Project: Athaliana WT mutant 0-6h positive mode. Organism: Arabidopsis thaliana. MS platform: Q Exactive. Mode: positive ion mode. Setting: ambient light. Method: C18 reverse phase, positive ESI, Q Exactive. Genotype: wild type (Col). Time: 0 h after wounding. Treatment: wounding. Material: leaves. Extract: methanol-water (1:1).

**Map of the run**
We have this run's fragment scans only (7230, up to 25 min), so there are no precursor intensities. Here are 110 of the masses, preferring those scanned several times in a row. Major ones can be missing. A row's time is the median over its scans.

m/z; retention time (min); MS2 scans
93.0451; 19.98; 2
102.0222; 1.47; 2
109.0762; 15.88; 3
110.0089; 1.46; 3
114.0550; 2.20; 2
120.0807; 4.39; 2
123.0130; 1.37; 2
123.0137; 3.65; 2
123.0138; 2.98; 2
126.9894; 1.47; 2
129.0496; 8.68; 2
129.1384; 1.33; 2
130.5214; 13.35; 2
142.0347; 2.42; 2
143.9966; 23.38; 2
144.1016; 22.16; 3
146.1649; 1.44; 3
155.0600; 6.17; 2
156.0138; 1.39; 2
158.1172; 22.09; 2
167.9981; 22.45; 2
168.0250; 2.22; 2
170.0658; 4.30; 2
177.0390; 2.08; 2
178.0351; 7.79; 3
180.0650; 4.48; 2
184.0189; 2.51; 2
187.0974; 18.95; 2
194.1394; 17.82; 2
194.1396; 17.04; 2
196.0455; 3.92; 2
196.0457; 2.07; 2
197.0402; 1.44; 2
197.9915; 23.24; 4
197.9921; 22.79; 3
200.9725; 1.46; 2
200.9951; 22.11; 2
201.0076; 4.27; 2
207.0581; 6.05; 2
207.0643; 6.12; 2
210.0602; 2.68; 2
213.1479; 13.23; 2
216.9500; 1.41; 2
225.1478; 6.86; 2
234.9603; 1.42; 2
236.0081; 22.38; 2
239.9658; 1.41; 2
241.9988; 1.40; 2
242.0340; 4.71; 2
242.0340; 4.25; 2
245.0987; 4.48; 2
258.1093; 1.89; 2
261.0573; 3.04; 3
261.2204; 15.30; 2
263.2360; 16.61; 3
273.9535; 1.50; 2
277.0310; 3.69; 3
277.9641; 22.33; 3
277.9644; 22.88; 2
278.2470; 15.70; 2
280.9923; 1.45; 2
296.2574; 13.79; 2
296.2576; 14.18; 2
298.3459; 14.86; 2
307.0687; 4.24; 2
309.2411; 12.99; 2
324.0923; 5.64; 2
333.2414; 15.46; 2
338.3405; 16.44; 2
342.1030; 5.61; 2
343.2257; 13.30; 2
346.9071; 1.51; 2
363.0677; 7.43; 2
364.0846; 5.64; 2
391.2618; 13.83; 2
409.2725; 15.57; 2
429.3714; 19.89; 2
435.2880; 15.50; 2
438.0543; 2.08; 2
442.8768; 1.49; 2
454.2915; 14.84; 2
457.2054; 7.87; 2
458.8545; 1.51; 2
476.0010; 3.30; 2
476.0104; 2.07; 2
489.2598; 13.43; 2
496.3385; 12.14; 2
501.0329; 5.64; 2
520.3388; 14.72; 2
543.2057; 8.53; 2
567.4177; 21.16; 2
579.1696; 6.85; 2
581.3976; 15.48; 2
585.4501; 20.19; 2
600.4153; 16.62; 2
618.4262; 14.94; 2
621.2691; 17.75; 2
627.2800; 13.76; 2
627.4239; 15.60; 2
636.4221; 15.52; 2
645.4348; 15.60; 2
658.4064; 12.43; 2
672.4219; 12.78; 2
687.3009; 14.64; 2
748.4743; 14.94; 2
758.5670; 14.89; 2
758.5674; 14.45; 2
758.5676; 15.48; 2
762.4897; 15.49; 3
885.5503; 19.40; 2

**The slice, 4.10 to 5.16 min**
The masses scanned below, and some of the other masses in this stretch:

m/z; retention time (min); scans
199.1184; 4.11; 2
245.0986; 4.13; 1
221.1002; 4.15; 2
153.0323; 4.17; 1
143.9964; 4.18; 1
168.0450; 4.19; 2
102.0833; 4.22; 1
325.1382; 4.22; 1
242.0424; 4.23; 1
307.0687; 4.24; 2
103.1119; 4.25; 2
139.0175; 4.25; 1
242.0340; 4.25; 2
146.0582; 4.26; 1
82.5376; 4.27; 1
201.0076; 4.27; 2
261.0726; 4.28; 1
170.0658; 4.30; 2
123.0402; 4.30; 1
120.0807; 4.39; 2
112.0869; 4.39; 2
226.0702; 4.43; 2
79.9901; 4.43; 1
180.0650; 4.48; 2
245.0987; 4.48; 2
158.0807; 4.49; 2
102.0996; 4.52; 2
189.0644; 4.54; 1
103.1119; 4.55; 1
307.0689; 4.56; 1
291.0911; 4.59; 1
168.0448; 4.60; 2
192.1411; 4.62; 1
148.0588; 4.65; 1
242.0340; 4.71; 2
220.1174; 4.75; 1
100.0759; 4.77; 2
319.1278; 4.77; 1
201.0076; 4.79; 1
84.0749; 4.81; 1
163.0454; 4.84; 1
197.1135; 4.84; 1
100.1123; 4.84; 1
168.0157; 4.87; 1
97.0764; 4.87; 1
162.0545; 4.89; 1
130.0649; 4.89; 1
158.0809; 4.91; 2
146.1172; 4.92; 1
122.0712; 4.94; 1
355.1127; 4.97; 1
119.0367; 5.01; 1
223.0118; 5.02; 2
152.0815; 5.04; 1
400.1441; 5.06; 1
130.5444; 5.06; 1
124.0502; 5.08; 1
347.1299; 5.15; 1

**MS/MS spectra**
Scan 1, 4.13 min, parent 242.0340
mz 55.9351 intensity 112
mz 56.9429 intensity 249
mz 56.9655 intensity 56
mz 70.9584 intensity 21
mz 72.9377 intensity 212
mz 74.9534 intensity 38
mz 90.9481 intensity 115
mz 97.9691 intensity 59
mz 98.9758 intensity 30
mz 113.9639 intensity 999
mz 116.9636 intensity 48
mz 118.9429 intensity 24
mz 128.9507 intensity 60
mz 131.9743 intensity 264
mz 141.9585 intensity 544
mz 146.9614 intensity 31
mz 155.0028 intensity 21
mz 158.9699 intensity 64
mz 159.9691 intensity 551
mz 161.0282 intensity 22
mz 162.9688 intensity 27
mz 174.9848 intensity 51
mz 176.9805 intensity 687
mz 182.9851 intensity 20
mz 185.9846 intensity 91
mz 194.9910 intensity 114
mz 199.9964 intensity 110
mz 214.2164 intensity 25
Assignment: Reads as inorganic or metal-containing ion.

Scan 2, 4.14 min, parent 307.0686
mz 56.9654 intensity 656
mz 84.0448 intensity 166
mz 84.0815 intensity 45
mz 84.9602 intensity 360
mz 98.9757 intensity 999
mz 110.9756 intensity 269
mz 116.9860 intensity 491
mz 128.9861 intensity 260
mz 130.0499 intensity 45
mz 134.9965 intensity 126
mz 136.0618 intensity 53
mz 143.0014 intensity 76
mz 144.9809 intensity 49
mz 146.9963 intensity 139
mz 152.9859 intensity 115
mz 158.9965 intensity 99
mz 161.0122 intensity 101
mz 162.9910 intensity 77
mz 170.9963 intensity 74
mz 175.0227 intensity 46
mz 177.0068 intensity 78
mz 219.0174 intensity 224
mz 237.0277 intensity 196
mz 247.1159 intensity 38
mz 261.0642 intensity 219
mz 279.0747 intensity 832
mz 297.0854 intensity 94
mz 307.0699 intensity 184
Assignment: Reads as calcium adduct ion (CaC10H19O8+).

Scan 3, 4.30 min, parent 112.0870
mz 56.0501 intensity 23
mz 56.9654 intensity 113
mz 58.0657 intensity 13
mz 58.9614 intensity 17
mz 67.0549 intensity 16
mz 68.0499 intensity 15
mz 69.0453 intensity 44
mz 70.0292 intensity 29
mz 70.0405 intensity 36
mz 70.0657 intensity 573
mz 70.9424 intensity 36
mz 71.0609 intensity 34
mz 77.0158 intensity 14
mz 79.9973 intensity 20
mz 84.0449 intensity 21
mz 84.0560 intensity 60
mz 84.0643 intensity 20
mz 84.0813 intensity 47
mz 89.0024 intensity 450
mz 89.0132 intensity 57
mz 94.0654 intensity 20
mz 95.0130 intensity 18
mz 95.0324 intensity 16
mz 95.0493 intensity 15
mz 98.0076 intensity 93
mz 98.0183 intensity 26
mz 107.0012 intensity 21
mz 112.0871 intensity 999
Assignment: Best ion formula, uncertain: C5H10N3+. This spectrum alone may not be enough to confirm it.

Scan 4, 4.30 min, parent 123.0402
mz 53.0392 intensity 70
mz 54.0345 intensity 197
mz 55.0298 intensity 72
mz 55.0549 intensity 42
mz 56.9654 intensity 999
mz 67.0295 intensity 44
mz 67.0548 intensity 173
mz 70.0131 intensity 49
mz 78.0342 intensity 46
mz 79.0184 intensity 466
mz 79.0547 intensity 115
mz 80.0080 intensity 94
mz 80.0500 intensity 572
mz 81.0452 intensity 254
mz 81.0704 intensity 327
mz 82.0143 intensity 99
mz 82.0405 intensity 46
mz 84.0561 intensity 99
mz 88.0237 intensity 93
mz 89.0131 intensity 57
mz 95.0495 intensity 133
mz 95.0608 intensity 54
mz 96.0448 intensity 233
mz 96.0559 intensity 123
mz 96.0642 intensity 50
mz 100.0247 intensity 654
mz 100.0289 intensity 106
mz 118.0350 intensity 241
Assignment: Reads as magnesium adduct ion (MgC4H7N2O+). This scan alone may not settle the call.

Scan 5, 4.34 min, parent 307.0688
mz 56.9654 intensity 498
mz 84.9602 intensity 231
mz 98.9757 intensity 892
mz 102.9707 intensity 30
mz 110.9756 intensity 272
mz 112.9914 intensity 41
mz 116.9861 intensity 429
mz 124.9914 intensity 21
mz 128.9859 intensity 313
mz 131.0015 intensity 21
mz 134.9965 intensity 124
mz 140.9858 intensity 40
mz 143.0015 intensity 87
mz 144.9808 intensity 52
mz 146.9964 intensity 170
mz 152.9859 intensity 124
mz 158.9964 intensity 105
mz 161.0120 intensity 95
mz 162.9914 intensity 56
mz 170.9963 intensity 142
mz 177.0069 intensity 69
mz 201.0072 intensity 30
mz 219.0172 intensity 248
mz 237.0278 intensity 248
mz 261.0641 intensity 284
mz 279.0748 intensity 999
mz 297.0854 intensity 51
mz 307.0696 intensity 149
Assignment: Reads as calcium adduct ion (CaC10H19O8+).

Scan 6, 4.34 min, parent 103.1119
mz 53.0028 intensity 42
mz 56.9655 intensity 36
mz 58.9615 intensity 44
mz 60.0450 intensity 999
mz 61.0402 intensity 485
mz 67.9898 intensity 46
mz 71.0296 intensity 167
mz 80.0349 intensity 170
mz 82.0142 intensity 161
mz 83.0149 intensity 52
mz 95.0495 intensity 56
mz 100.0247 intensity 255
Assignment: Unassigned.

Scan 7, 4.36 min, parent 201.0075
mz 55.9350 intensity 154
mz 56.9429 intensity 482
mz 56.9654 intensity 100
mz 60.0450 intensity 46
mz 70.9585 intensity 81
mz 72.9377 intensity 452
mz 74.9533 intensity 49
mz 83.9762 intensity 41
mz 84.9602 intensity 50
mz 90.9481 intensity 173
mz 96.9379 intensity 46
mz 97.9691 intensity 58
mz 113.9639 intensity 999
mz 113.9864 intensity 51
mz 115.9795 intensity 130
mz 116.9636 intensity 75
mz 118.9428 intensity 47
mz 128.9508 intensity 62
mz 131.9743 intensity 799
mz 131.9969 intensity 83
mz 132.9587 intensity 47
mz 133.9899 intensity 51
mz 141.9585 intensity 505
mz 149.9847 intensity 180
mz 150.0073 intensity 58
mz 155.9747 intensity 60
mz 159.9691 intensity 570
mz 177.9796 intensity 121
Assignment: Reads as inorganic or metal-containing ion.

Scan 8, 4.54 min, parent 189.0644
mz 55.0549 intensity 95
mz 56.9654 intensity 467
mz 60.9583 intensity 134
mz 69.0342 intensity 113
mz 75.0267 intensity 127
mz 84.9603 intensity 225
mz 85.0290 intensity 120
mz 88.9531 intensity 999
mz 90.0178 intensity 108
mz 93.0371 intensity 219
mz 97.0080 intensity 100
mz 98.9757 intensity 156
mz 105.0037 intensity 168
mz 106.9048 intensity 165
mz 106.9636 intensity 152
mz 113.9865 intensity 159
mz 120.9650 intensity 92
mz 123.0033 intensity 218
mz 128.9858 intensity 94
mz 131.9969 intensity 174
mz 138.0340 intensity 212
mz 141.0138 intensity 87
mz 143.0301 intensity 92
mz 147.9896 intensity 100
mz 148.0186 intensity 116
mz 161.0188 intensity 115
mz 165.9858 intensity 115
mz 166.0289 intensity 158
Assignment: Low-mass fragments fit 85.0290 C4H5O2+, 69.0342 C4H5O+, 55.0549 C4H7+.

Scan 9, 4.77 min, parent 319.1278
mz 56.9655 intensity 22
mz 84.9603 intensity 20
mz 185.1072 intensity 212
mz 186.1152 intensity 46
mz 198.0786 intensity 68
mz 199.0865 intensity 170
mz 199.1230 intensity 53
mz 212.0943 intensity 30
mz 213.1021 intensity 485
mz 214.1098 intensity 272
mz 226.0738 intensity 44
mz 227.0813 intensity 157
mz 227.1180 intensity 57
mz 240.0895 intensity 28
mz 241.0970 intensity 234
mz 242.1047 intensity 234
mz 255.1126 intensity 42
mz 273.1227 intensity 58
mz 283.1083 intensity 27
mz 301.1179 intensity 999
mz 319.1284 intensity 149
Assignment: Reads as metal adduct ion.

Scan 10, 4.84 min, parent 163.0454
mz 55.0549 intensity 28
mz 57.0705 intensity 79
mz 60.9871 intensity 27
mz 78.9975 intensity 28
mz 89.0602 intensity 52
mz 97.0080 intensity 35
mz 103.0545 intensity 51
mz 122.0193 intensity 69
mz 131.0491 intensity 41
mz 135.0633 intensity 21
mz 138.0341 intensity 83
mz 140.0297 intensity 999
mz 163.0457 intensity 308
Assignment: Low-mass fragments fit 103.0545 C8H7+.

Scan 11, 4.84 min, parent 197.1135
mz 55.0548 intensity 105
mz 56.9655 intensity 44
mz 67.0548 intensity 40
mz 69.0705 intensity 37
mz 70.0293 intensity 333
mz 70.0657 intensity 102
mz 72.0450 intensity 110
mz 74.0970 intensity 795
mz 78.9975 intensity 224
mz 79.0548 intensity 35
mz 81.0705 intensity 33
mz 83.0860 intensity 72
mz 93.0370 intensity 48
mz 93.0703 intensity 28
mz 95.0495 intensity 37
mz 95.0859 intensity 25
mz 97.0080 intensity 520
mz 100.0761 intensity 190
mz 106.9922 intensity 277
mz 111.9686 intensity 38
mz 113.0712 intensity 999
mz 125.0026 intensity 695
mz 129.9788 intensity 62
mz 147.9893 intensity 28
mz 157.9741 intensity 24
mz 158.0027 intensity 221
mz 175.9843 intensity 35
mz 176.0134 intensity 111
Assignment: Low-mass fragments fit 83.0860 C6H11+, 55.0548 C4H7+.

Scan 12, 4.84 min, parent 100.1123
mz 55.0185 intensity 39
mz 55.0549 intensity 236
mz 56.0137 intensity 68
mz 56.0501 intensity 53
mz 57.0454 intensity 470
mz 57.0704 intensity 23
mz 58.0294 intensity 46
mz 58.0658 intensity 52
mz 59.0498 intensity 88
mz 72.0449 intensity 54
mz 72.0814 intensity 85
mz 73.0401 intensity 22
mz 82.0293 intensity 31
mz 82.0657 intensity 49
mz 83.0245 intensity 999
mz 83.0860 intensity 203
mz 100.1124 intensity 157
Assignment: Best ion formula, uncertain: C6H14N+.

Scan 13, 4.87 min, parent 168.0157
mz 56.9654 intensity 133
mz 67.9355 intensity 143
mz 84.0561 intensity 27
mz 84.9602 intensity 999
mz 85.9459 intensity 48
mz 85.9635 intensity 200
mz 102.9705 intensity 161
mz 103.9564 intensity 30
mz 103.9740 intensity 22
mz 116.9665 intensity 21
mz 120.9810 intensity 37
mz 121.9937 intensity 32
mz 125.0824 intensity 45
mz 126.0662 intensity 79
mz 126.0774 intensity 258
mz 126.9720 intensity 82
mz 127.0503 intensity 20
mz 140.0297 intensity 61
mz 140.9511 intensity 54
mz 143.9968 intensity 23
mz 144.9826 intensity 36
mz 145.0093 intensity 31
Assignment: Reads as inorganic or metal-containing ion.

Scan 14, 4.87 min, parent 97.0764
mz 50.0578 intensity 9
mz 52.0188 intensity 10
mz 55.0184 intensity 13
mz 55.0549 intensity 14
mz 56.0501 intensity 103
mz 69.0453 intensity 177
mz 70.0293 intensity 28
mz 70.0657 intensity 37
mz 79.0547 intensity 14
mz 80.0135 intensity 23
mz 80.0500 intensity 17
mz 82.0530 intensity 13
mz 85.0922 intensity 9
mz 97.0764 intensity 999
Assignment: Losses from the precursor: HCN to 70.0657, C2H4 to 69.0453. Low-mass fragments fit 80.0500 C5H6N+, 70.0657 C4H8N+, 69.0453 C3H5N2+, 56.0501 C3H6N+, 55.0549 C4H7+, 52.0188 C3H2N+. Often a marker: 70.0657 (proline immonium); isomers are possible.

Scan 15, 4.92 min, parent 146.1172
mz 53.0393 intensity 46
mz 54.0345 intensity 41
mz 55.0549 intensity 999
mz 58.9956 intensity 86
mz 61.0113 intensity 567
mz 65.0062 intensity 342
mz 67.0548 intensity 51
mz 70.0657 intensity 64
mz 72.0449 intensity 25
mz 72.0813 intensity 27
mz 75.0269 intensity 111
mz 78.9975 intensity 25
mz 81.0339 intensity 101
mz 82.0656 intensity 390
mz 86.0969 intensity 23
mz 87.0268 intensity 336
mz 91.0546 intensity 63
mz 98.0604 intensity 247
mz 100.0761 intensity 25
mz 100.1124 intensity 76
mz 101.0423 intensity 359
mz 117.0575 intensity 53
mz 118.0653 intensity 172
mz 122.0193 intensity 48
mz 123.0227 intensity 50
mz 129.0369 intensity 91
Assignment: The ion is C7H16NO2+.

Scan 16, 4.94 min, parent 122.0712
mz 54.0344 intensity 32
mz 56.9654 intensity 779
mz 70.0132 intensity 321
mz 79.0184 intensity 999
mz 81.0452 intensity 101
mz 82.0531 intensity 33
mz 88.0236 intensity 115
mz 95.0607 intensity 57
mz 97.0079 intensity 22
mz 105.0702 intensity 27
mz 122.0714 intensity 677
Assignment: Best ion formula, uncertain: C6H8N3+. May be an in-source fragment. Some main peaks are unassigned, so the spectrum may be mixed.

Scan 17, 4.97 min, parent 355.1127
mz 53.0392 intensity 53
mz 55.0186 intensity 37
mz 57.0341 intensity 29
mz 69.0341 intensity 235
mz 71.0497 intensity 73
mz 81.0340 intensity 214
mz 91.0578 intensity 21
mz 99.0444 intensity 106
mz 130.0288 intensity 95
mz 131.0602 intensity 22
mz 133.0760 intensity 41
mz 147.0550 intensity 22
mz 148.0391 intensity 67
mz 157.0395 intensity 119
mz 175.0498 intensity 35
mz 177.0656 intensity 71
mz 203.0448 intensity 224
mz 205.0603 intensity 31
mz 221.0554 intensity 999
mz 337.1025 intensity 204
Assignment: Best ion formula, uncertain: C15H19N2O8+.
Peak formulas, by exact mass: 53.0392 C4H5+; 69.0341 C4H5O+; 71.0497 C4H7O+; 81.0340 C5H5O+; 99.0444 C5H7O2+; 133.0760 C8H9N2+; 148.0391 C8H6NO2+; 157.0395 C9H5N2O+; 177.0656 C9H9N2O2+; 203.0448 C10H7N2O3+; 221.0554 C10H9N2O4+

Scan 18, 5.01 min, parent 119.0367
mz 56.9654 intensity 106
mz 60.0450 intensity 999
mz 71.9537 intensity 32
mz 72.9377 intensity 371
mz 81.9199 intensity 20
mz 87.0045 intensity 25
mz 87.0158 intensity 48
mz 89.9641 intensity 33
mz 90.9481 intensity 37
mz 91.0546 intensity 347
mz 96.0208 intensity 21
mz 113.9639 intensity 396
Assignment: No confident match or formula.

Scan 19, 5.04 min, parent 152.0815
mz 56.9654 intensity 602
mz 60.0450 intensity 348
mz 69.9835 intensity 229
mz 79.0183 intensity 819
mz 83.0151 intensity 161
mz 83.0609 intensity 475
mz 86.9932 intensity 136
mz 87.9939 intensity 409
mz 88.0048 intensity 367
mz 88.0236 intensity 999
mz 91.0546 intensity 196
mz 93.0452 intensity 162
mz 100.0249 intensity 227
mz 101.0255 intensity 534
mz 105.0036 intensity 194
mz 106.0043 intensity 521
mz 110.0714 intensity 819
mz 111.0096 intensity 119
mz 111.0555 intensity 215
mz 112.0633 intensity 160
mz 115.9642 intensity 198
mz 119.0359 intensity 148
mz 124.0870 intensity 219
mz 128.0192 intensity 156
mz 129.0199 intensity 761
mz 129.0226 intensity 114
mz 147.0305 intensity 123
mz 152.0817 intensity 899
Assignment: Best ion formula, uncertain: C7H10N3O+.

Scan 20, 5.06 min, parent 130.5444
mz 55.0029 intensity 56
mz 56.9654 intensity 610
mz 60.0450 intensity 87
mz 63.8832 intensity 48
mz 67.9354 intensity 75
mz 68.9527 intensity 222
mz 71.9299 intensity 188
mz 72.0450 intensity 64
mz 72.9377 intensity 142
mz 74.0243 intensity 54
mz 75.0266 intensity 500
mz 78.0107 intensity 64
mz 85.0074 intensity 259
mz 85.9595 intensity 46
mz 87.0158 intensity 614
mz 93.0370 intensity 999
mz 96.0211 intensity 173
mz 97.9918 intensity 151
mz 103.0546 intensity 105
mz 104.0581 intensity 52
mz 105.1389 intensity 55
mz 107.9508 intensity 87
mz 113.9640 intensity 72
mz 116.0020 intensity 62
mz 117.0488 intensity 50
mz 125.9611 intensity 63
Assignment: No confident match or formula.

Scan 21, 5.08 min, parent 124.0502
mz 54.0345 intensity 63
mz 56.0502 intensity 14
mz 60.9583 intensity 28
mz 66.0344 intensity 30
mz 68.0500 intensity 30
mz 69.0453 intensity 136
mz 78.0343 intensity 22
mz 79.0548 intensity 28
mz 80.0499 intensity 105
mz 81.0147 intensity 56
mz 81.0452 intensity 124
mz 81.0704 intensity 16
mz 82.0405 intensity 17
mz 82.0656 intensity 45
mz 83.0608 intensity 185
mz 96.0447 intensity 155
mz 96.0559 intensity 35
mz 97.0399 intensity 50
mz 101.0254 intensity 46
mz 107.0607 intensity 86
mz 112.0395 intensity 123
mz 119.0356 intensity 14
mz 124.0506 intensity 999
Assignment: Best ion formula, uncertain: C5H6N3O+. This spectrum alone may not be enough to confirm it.

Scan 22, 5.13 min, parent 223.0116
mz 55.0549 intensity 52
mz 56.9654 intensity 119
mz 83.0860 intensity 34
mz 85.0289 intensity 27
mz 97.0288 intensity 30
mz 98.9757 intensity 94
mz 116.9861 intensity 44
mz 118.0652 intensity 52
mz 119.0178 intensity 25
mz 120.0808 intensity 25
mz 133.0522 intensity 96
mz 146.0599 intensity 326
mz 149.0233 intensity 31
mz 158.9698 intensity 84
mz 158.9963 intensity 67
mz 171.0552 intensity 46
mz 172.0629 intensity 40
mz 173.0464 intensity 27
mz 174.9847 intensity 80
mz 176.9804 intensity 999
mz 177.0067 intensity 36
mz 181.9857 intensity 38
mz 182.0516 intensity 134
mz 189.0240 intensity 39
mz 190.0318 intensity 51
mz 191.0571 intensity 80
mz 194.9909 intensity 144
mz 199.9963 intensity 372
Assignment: Not annotated.

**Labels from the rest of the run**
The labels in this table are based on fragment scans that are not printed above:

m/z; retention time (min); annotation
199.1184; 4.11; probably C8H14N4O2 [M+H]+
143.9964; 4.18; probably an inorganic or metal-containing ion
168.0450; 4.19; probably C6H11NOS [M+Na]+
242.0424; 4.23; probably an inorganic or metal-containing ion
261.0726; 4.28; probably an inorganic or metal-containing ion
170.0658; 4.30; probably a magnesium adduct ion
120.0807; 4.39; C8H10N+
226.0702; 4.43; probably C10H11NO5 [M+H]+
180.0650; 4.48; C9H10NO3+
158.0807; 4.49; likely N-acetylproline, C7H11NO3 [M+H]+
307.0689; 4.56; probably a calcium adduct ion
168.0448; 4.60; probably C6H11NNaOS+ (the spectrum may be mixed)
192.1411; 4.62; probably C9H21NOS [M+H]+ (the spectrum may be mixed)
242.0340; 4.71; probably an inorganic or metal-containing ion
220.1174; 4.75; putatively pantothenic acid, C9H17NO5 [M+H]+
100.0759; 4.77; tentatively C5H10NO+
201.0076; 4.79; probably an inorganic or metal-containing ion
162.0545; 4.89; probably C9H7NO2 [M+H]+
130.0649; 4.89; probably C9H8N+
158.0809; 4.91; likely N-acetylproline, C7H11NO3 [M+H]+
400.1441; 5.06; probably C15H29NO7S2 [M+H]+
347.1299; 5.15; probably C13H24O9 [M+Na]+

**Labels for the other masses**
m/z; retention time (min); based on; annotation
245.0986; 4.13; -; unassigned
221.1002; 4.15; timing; probably [M+Na]+ of the molecule that gives 199.1184 (C8H14N4O2)
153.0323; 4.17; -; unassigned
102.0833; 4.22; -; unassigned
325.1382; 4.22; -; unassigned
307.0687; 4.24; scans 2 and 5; probably a calcium adduct ion
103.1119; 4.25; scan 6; unassigned
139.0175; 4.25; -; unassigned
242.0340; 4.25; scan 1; probably an inorganic or metal-containing ion
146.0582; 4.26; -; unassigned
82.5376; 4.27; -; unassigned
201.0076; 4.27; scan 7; probably an inorganic or metal-containing ion
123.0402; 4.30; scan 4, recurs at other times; probably a magnesium adduct ion (perhaps background, or a peak's tail)
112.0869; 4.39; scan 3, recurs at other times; tentatively C5H10N3+ (perhaps background, or a peak's tail)
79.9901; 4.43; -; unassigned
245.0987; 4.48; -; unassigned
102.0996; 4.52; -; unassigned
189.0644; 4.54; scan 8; unassigned
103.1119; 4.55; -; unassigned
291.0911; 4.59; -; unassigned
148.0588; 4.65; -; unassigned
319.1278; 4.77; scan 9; probably a metal adduct ion
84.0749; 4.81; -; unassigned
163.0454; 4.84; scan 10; unassigned
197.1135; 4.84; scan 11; unassigned
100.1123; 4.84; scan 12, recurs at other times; tentatively C6H14N+ (perhaps background, or a peak's tail)
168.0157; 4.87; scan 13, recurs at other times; probably an inorganic or metal-containing ion (perhaps background, or a peak's tail)
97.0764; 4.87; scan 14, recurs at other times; unassigned (perhaps background, or a peak's tail)
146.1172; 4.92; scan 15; probably C7H16NO2+
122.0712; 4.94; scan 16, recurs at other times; tentatively C6H8N3+ (the spectrum may be mixed) (perhaps background, or a peak's tail)
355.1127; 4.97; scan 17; tentatively C15H19N2O8+
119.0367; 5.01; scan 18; unassigned
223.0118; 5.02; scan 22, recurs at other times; unassigned (perhaps background, or a peak's tail)
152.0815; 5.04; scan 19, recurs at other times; tentatively C7H10N3O+ (perhaps background, or a peak's tail)
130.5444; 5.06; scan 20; unassigned
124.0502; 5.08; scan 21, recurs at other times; tentatively C5H6N3O+ (perhaps background, or a peak's tail)

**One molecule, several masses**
- At 4.11 min, 2 masses probably come from one molecule, C8H14N4O2: 199.1184 [M+H]+ and 221.1002 [M+Na]+.